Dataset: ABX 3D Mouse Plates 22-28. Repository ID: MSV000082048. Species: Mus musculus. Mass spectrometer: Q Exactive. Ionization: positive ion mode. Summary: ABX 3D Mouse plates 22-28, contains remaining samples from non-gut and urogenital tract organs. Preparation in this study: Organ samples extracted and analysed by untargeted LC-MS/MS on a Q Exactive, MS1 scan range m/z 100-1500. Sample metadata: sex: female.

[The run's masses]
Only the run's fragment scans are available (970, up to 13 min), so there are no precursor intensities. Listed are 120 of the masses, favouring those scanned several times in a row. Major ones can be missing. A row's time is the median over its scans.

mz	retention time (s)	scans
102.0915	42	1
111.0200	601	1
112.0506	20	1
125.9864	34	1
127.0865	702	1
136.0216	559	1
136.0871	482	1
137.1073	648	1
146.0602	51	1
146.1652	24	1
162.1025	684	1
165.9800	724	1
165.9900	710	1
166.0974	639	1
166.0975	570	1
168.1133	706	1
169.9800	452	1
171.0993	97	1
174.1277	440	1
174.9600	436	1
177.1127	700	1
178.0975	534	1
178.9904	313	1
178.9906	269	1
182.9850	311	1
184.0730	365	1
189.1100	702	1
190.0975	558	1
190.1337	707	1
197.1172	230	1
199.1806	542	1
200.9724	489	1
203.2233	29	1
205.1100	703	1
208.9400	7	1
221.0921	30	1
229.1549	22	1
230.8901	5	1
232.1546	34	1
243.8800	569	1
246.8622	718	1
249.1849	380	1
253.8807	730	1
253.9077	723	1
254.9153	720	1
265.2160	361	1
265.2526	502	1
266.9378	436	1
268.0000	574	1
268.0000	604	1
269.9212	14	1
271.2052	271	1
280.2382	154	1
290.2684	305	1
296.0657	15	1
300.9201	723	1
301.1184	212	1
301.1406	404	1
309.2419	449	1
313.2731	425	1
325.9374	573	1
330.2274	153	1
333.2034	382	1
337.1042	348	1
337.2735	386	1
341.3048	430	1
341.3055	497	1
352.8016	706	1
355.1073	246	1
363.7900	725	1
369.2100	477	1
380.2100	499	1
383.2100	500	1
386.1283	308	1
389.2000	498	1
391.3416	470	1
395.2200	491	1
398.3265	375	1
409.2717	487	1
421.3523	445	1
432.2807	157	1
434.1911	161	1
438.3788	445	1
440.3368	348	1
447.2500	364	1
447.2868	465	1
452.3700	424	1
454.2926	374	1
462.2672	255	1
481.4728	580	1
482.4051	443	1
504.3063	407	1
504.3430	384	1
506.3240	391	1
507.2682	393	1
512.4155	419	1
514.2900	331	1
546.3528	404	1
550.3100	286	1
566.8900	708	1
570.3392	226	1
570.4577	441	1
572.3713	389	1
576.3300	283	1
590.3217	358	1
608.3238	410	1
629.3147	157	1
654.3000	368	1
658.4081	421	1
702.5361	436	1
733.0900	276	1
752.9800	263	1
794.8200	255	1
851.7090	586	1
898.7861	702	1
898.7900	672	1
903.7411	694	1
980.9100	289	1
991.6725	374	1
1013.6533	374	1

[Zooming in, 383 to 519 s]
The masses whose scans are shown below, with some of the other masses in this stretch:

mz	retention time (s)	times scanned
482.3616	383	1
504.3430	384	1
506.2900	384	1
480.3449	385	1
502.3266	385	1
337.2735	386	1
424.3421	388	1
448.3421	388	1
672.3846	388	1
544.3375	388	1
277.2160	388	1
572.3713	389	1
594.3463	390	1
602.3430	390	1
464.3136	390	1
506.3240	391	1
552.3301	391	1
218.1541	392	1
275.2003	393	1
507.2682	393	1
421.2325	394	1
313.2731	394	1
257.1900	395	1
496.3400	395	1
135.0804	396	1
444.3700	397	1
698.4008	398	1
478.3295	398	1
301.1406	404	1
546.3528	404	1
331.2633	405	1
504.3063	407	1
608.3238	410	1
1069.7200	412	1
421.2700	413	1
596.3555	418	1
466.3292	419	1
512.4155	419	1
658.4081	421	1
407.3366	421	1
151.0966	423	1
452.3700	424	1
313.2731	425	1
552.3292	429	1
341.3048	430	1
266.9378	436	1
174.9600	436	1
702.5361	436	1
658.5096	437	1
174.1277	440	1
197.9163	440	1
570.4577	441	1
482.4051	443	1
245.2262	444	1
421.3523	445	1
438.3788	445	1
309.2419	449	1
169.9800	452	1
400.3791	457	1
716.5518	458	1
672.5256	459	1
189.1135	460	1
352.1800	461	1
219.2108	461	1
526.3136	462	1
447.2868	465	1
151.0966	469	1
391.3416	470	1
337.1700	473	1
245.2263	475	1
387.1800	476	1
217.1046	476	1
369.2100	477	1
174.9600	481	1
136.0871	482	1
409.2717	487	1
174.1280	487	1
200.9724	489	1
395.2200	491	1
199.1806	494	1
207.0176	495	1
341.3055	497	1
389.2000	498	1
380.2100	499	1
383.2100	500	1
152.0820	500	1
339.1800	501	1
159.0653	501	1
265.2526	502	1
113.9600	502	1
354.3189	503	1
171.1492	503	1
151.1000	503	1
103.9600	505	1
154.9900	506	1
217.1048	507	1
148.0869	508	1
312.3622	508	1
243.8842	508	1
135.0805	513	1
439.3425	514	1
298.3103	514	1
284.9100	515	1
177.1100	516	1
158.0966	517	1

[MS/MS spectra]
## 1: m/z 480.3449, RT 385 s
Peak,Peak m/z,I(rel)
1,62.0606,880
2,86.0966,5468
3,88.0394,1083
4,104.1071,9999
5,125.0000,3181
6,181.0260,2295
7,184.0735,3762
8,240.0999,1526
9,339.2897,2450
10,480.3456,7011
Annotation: Ion C24H51NO6P+, likely [M+H]+ of C24H50NO6P; structure open. Likely class: Glycerophospholipids.
Peak formulas, by exact mass: 62.0606 C2H8NO+ | 86.0966 C5H12N+ | 88.0394 C3H6NO2+ | 104.1071 C5H14NO+ | 125.0000 C2H6O4P+ | 181.0260 C5H10O5P+ | 184.0735 C5H15NO4P+ | 240.0999 C8H19NO5P+ | 339.2897 C21H39O3+ | 480.3456 C24H51NO6P+ (precursor)

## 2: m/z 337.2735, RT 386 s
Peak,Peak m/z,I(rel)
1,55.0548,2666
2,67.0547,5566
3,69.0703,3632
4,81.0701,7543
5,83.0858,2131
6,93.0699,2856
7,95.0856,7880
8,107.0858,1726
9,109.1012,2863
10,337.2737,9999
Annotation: Ion formula C21H37O3+; adduct and structure open.
Peak formulas, by exact mass: 55.0548 C4H7+ | 67.0547 C5H7+ | 69.0703 C5H9+ | 81.0701 C6H9+ | 83.0858 C6H11+ | 93.0699 C7H9+ | 95.0856 C7H11+ | 107.0858 C8H11+ | 109.1012 C8H13+ | 337.2737 C21H37O3+ (precursor)

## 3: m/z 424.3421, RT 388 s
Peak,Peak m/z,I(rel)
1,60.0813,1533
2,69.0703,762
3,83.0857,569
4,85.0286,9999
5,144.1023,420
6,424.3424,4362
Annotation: Ion formula C25H46NO4+; adduct and structure open. Likely class: Fatty Acyls.
Peak formulas, by exact mass: 60.0813 C3H10N+ | 69.0703 C5H9+ | 83.0857 C6H11+ | 85.0286 C4H5O2+ | 144.1023 C7H14NO2+ | 424.3424 C25H46NO4+ (precursor)

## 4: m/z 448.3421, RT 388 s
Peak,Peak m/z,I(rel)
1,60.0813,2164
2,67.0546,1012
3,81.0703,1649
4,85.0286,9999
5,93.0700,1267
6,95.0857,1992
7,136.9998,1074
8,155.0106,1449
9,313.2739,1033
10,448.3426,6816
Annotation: Lipid CAR 20:4 (C27H45NO4, [M+H]+), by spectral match. Belongs to acylcarnitine.
Peak formulas, by exact mass: 60.0813 C3H10N+ | 67.0546 C5H7+ | 81.0703 C6H9+ | 85.0286 C4H5O2+ | 93.0700 C7H9+ | 95.0857 C7H11+ | 448.3426 C27H46NO4+ (precursor)

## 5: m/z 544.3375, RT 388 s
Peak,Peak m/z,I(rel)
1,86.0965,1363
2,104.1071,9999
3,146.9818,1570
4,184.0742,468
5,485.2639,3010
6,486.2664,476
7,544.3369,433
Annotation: Ion C26H52NNaO7P+, likely [M+Na]+ of C26H52NO7P; structure open. Likely class: Glycerophospholipids.
Peak formulas, by exact mass: 86.0965 C5H12N+ | 104.1071 C5H14NO+ | 146.9818 C2H5NaO4P+ | 485.2639 C23H43NaO7P+ loss of C3H9N | 544.3369 C26H52NNaO7P+ (precursor)

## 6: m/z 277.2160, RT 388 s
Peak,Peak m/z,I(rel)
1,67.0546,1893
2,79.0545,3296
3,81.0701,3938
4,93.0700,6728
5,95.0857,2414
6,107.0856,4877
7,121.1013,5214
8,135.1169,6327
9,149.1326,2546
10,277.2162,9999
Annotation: Ion formula C18H29O2+; adduct and structure open.
Peak formulas, by exact mass: 67.0546 C5H7+ | 79.0545 C6H7+ | 81.0701 C6H9+ | 93.0700 C7H9+ | 95.0857 C7H11+ | 107.0856 C8H11+ | 121.1013 C9H13+ | 135.1169 C10H15+ | 149.1326 C11H17+ | 277.2162 C18H29O2+ (precursor)

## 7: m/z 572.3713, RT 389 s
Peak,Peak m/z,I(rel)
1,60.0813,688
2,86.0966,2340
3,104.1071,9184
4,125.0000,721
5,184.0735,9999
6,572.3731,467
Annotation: Fragments are those of a lysophosphatidylcholine. Mass fits LPC 22:4, C30H54NO7P, as [M+H]+.
Peak formulas, by exact mass: 60.0813 C3H10N+ | 86.0966 C5H12N+ | 104.1071 C5H14NO+ | 125.0000 C2H6O4P+ | 184.0735 C5H15NO4P+ | 572.3731 C30H55NO7P+ (precursor)

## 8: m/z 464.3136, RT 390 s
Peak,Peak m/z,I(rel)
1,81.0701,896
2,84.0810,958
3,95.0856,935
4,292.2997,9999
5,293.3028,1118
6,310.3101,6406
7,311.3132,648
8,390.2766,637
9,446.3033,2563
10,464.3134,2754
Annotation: Ion C23H47NO6P+, likely [M+H]+ of C23H46NO6P; structure open. Likely class: Glycerophospholipids.
Peak formulas, by exact mass: 81.0701 C6H9+ | 84.0810 C5H10N+ | 95.0856 C7H11+ | 292.2997 C20H38N+ | 310.3101 C20H40NO+ | 390.2766 C20H41NO4P+ loss of C3H6O2 | 446.3033 C23H45NO5P+ loss of H2O | 464.3134 C23H47NO6P+ (precursor)
Candidates for C23H46NO6P [M+H]+, with the chance of each: CCCCCC=CCC=CCCCCCCCCNCCOP(=O)(O)OCC(O)CO (in silico): 0.13 | none of these: 0.87

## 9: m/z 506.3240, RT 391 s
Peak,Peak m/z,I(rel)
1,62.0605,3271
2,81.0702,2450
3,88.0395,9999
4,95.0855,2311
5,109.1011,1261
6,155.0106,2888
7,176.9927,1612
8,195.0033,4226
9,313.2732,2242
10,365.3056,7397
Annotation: LPE 20:2, C25H48NO7P, [M+H]+; lysophosphatidylethanolamine by its class-specific fragments. Double-bond position and branching are not determined.
Peak formulas, by exact mass: 62.0605 C2H8NO+ | 81.0702 C6H9+ | 88.0395 C3H6NO2+ | 95.0855 C7H11+ | 109.1011 C8H13+ | 155.0106 C3H8O5P+ | 313.2732 C19H37O3+ | 365.3056 C23H41O3+

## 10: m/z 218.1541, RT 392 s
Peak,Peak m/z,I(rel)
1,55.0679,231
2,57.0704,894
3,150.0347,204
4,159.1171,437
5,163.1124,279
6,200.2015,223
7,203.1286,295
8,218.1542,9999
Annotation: Ion formula C14H20NO+; adduct and structure open.
Peak formulas, by exact mass: 57.0704 C4H9+ | 159.1171 C12H15+ loss of C2H5NO | 163.1124 C11H15O+ loss of C3H5N | 218.1542 C14H20NO+ (precursor)

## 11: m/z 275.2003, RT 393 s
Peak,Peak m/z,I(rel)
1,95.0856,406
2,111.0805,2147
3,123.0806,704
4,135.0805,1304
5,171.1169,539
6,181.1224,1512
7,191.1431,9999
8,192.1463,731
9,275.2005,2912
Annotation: Ion formula C18H27O2+; adduct and structure open.
Peak formulas, by exact mass: 95.0856 C7H11+ | 111.0805 C7H11O+ | 123.0806 C8H11O+ | 135.0805 C9H11O+ | 171.1169 C13H15+ | 181.1224 C11H17O2+ loss of C7H10 | 191.1431 C13H19O+ loss of C5H8O | 275.2005 C18H27O2+ (precursor)

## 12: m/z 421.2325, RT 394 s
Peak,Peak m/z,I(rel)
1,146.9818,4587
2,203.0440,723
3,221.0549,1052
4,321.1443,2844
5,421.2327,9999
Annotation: Ion C18H39NaO7P+, likely [M+Na]+ of C18H39O7P; structure open. Likely class: Organic phosphoric acids and derivatives.
Peak formulas, by exact mass: 146.9818 C2H5NaO4P+ | 203.0440 C6H13NaO4P+ | 221.0549 C6H15NaO5P+ | 321.1443 C12H27NaO6P+ | 421.2327 C18H39NaO7P+ (precursor)
Candidates for C18H39O7P [M+Na]+, with the chance of each: Tri(butoxyethyl)phosphate, CCCCOCCOP(=O)(OCCOCCCC)OCCOCCCC: 0.17 | none of these: 0.83

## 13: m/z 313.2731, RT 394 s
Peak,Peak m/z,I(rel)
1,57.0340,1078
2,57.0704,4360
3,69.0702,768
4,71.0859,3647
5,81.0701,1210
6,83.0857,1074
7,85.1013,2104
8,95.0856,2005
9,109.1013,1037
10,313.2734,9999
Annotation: Ion formula C19H37O3+; adduct and structure open. Likely class: Glycerolipids.
Peak formulas, by exact mass: 57.0340 C3H5O+ | 57.0704 C4H9+ | 69.0702 C5H9+ | 71.0859 C5H11+ | 81.0701 C6H9+ | 83.0857 C6H11+ | 85.1013 C6H13+ | 95.0856 C7H11+ | 109.1013 C8H13+ | 313.2734 C19H37O3+ (precursor)

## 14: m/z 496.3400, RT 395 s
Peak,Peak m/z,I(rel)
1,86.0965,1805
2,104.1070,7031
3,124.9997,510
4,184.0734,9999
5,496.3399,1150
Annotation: Fragments are those of a lysophosphatidylcholine. Mass fits LPC 16:0, C24H50NO7P, as [M+H]+. The spectrum gives chain length, not branching or attachment site.
Peak formulas, by exact mass: 86.0965 C5H12N+ | 104.1070 C5H14NO+ | 124.9997 C2H6O4P+ | 184.0734 C5H15NO4P+ | 496.3399 C24H51NO7P+ (precursor)

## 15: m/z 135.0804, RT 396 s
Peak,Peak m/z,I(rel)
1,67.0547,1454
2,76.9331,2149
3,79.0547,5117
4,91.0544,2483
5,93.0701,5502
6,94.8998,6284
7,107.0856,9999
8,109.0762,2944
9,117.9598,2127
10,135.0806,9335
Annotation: Ion formula C9H11O+; adduct and structure open.
Peak formulas, by exact mass: 67.0547 C5H7+ loss of C4H4O | 79.0547 C6H7+ loss of C3H4O | 91.0544 C7H7+ loss of C2H4O | 93.0701 C7H9+ loss of C2H2O | 107.0856 C8H11+ loss of CO | 135.0806 C9H11O+ (precursor)
Candidates for C9H10O [M+H]+, with the chance of each: 2,4-dimethyltetracyclo[3.2.0.02,7.04,6]heptan-3-one, CC12C(=O)C3(C)C4C1C2C43: 0.09 | Cinnamic alcohol, OCC=Cc1ccccc1: 0.06 | 2-cyclopenta-1,3-dien-1-ylcyclopropane-1-carbaldehyde, O=CC1CC1C1=CC=CC1: 0.05 | 7-ethylidenecyclohepta-2,5-dien-1-one, CC=C1C=CCC=CC1=O: 0.05 | 4,5,6,7-tetrahydroinden-2-one, O=C1C=C2CCCCC2=C1: 0.04 | none of these: 0.71

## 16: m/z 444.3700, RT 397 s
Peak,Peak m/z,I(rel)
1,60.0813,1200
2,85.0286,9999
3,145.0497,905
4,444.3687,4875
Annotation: [M+H]+ of CAR 18:0;O, C25H49NO5 (rule-based lipid annotation).
Peak formulas, by exact mass: 60.0813 C3H10N+ | 85.0286 C4H5O2+ | 145.0497 C6H9O4+ | 444.3687 C25H50NO5+ (precursor)

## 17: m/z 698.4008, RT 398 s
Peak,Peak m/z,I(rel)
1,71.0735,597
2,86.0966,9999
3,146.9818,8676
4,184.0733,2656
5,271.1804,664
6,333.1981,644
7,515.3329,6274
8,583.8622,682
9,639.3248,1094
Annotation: Ion C34H62NNaO10P+, likely [M+Na]+ of C34H62NO10P; structure open. Likely class: Glycerophospholipids.
Peak formulas, by exact mass: 86.0966 C5H12N+ | 146.9818 C2H5NaO4P+

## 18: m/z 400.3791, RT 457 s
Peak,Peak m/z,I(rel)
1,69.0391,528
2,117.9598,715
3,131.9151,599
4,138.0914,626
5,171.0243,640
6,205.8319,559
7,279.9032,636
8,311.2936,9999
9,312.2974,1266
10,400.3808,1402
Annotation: Ion formula C24H50NO3+; adduct and structure open.
Peak formulas, by exact mass: 138.0914 C8H12NO+ | 311.2936 C20H39O2+ loss of C4H11NO | 400.3808 C24H50NO3+ (precursor)
Candidates for C24H50NO3 [M]+, with the chance of each: 2-hydroxyethyl-dimethyl-(2-octadecanoyloxyethyl)azanium, CCCCCCCCCCCCCCCCCC(=O)OCC[N+](C)(C)CCO: 0.40 | none of these: 0.60

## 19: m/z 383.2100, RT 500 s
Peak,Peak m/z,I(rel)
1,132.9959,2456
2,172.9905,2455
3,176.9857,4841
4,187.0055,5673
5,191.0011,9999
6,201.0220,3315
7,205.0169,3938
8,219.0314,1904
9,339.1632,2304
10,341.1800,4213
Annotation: Formula candidates: C17H35O7S+ 0.12. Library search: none.

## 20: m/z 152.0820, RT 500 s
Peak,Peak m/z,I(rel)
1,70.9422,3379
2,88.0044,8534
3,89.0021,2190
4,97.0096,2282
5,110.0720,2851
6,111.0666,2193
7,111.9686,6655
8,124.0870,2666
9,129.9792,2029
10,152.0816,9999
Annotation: Tentative composition C7H10N3O+.

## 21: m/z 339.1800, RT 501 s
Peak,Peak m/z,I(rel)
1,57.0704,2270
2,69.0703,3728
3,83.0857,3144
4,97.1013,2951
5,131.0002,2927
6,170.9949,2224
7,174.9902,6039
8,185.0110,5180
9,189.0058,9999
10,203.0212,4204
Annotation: By mass alone: 97.1013 C7H13+, 83.0857 C6H11+, 69.0703 C5H9+, 57.0704 C4H9+. No formula scored well. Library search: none.

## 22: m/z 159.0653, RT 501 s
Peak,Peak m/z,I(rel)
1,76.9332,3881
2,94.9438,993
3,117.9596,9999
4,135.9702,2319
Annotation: Likely inorganic or metal-containing ion.

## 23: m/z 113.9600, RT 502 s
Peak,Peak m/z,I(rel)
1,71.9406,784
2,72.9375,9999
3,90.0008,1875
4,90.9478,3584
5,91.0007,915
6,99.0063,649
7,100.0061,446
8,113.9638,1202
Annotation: Likely inorganic or metal-containing ion.

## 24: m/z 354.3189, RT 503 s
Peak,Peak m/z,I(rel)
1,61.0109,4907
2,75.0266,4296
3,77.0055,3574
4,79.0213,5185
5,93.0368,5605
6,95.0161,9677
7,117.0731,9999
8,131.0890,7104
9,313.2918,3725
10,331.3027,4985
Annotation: No formula scored well. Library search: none.

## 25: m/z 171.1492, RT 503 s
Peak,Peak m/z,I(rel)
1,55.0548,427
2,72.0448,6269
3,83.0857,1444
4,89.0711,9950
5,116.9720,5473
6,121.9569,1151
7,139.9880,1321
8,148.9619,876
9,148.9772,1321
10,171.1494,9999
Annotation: [M+H]+ of C9H18N2O; best candidate, uncertain: 3-Cyclohexyl-1,1-dimethylurea, CN(C)C(=O)NC1CCCCC1.
Peak formulas, by exact mass: 55.0548 C4H7+ | 72.0448 C3H6NO+ loss of C6H13N | 83.0857 C6H11+ loss of C3H8N2O | 89.0711 C3H9N2O+ loss of C6H10 | 171.1494 C9H19N2O+ (precursor)
Candidates for C9H18N2O [M+H]+, with the chance of each: 3-Cyclohexyl-1,1-dimethylurea, CN(C)C(=O)NC1CCCCC1: 0.57 | none of these: 0.43

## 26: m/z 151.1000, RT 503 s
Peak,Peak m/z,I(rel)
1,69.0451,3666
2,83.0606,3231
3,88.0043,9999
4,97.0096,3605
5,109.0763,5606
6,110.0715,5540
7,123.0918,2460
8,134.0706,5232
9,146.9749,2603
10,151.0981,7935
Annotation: Tentative composition C7H11N4+.
Peak formulas, by exact mass: 69.0451 C3H5N2+ loss of C4H6N2 | 83.0606 C4H7N2+ loss of C3H4N2 | 109.0763 C6H9N2+ loss of CH2N2 | 110.0715 C5H8N3+ loss of C2H3N | 134.0706 C7H8N3+ loss of NH3 | 151.0981 C7H11N4+ (precursor)

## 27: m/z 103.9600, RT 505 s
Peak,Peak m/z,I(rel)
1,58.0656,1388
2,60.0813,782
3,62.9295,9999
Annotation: Likely inorganic or metal-containing ion.

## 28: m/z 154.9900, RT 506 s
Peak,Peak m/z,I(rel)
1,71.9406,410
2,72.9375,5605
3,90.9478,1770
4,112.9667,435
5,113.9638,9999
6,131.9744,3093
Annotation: Likely inorganic or metal-containing ion.

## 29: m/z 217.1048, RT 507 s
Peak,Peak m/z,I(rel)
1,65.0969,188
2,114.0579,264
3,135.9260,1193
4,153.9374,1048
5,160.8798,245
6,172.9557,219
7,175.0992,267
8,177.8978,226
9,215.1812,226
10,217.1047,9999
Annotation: Likely inorganic or metal-containing ion. This scan alone may not settle the call.

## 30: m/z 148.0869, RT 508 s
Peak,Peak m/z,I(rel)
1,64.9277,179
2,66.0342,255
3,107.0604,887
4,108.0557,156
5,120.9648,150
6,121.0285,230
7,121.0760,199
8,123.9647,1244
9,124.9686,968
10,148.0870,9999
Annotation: Tentative composition C8H10N3+.

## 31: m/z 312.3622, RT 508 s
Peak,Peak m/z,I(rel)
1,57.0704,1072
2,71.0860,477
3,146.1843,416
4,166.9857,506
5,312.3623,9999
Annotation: Ion formula C21H46N+; adduct and structure open. Likely class: Organonitrogen compounds.
Peak formulas, by exact mass: 57.0704 C4H9+ | 71.0860 C5H11+ | 312.3623 C21H46N+ (precursor)

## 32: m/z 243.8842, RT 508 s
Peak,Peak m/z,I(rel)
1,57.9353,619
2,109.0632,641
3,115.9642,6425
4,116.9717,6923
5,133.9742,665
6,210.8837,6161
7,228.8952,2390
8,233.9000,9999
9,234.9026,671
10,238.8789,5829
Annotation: Likely inorganic or metal-containing ion.

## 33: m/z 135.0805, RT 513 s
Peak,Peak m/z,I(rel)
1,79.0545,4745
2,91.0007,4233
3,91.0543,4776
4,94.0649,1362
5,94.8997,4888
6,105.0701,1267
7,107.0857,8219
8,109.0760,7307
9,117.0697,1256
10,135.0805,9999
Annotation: Ion formula C9H11O+; adduct and structure open.

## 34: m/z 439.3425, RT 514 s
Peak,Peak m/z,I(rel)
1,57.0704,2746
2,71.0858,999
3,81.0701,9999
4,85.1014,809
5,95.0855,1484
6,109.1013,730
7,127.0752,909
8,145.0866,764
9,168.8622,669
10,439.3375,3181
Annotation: Formula candidates: C26H47O5+ 0.78; C27H43N4O+ 0.21. If right, neutral C26H46O5, [M+H]+. If C26H47O5+: assigned product ions: 145.0866 C7H13O3+, 127.0752 C7H11O2+, 109.1013 C8H13+, 95.0855 C7H11+, 85.1014 C6H13+, 81.0701 C6H9+, 71.0858 C5H11+, 57.0704 C4H9+. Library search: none.

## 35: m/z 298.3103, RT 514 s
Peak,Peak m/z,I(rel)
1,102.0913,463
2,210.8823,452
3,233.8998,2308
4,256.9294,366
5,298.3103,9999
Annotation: Tentative composition C19H40NO+.

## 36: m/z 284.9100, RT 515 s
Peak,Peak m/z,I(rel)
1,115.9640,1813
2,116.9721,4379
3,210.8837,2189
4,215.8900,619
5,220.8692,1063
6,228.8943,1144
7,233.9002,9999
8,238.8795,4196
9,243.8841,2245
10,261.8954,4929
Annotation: Likely inorganic or metal-containing ion.

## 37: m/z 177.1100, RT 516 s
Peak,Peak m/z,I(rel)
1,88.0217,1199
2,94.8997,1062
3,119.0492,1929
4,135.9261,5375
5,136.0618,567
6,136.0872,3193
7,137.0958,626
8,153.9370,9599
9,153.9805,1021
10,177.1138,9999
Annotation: No formula scored well. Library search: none.

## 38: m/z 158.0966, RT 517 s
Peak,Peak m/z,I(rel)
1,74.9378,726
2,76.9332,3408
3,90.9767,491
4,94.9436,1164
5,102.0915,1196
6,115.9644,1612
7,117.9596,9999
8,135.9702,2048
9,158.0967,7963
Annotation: Likely inorganic or metal-containing ion.

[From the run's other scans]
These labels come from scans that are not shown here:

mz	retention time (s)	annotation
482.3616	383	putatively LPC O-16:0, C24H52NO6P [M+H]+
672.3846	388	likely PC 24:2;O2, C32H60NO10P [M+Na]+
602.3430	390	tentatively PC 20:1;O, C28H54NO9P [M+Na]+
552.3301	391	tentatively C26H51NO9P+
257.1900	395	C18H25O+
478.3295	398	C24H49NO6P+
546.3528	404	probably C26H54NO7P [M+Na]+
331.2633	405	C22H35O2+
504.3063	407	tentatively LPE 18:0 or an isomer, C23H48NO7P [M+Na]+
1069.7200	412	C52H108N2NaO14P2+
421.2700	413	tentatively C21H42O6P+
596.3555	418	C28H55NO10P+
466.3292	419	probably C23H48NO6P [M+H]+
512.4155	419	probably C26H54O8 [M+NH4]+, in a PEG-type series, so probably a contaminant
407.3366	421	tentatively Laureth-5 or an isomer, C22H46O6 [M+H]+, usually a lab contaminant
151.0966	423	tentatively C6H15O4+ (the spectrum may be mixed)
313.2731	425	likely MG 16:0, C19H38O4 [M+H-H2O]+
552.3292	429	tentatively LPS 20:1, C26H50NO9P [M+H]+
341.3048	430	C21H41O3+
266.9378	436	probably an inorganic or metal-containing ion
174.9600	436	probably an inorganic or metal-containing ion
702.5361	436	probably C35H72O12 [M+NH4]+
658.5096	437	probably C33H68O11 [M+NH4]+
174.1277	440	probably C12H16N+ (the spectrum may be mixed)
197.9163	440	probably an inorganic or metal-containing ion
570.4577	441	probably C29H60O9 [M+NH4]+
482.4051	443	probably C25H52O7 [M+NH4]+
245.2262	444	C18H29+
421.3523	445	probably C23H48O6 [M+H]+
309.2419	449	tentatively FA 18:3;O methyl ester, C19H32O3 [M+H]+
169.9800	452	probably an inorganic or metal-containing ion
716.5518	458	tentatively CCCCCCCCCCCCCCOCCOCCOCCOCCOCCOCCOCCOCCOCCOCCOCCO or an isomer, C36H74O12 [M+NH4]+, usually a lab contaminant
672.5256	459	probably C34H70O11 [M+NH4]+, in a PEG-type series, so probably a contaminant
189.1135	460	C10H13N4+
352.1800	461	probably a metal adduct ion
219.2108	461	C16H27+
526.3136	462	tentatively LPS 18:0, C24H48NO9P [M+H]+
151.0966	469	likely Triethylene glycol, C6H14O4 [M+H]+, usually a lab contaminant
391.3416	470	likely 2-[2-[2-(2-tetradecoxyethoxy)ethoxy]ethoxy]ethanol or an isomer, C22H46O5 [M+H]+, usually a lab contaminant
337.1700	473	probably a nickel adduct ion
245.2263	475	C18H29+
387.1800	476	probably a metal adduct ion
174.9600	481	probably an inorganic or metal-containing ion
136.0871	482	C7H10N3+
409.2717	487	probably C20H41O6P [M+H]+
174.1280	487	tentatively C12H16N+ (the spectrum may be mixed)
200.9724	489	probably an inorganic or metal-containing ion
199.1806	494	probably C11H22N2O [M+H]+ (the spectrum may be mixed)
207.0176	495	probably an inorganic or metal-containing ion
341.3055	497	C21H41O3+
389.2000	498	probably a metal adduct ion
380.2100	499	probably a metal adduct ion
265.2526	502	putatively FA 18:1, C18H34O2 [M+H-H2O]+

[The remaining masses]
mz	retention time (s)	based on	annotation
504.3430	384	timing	probably [M+Na]+ of the molecule that gives 482.3616 (putatively LPC O-16:0)
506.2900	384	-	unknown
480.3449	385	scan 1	probably C24H50NO6P [M+H]+
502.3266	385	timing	probably [M+Na]+ of the molecule that gives 480.3449 (C24H50NO6P)
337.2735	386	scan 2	C21H37O3+
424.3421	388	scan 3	C25H46NO4+
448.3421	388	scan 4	putatively CAR 20:4, C27H45NO4 [M+H]+
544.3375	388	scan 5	probably C26H52NO7P [M+Na]+
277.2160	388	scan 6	C18H29O2+
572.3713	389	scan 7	LPC 22:4, C30H54NO7P [M+H]+
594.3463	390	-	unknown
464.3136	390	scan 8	probably C23H46NO6P [M+H]+
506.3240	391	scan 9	LPE 20:2, C25H48NO7P [M+H]+
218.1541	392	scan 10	C14H20NO+
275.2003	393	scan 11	C18H27O2+
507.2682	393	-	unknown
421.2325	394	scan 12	probably C18H39O7P [M+Na]+
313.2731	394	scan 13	C19H37O3+
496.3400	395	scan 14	LPC 16:0, C24H50NO7P [M+H]+
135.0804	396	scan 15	C9H11O+
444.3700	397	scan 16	CAR 18:0;O, C25H49NO5 [M+H]+
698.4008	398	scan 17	probably C34H62NO10P [M+Na]+
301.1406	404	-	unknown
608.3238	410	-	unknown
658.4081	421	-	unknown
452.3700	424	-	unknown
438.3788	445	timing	probably [M+NH4]+ of the molecule that gives 421.3523 (C23H48O6)
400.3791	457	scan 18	C24H50NO3+
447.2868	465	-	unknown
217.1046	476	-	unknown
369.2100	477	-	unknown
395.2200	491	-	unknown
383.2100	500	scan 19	unknown
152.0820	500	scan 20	tentatively C7H10N3O+
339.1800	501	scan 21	unknown
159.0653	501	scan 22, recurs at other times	probably an inorganic or metal-containing ion (perhaps background, or a peak's tail)
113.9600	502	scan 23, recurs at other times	probably an inorganic or metal-containing ion (perhaps background, or a peak's tail)
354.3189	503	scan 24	unknown
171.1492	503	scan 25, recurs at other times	tentatively 3-Cyclohexyl-1,1-dimethylurea, C9H18N2O [M+H]+ (perhaps background, or a peak's tail)
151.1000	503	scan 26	tentatively C7H11N4+
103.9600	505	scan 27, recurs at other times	probably an inorganic or metal-containing ion (perhaps background, or a peak's tail)
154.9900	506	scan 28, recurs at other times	probably an inorganic or metal-containing ion (perhaps background, or a peak's tail)
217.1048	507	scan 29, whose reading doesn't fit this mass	unknown
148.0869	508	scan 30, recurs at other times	tentatively C8H10N3+ (perhaps background, or a peak's tail)
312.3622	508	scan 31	C21H46N+
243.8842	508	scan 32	probably an inorganic or metal-containing ion
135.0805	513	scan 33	probably C9H11O+
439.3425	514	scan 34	unknown
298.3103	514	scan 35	tentatively C19H40NO+
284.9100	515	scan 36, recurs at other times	probably an inorganic or metal-containing ion (perhaps background, or a peak's tail)
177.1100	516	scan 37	unknown
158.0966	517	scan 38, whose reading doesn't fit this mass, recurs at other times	unknown (perhaps background, or a peak's tail)

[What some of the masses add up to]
- At 383 s, 2 masses probably come from one molecule, putatively LPC O-16:0 (C24H52NO6P): 482.3616 [M+H]+ and 504.3430 [M+Na]+.
- At 385 s, 2 masses probably come from one molecule, C24H50NO6P: 480.3449 [M+H]+ and 502.3266 [M+Na]+.
- At 445 s, 2 masses probably come from one molecule, C23H48O6: 421.3523 [M+H]+ and 438.3788 [M+NH4]+.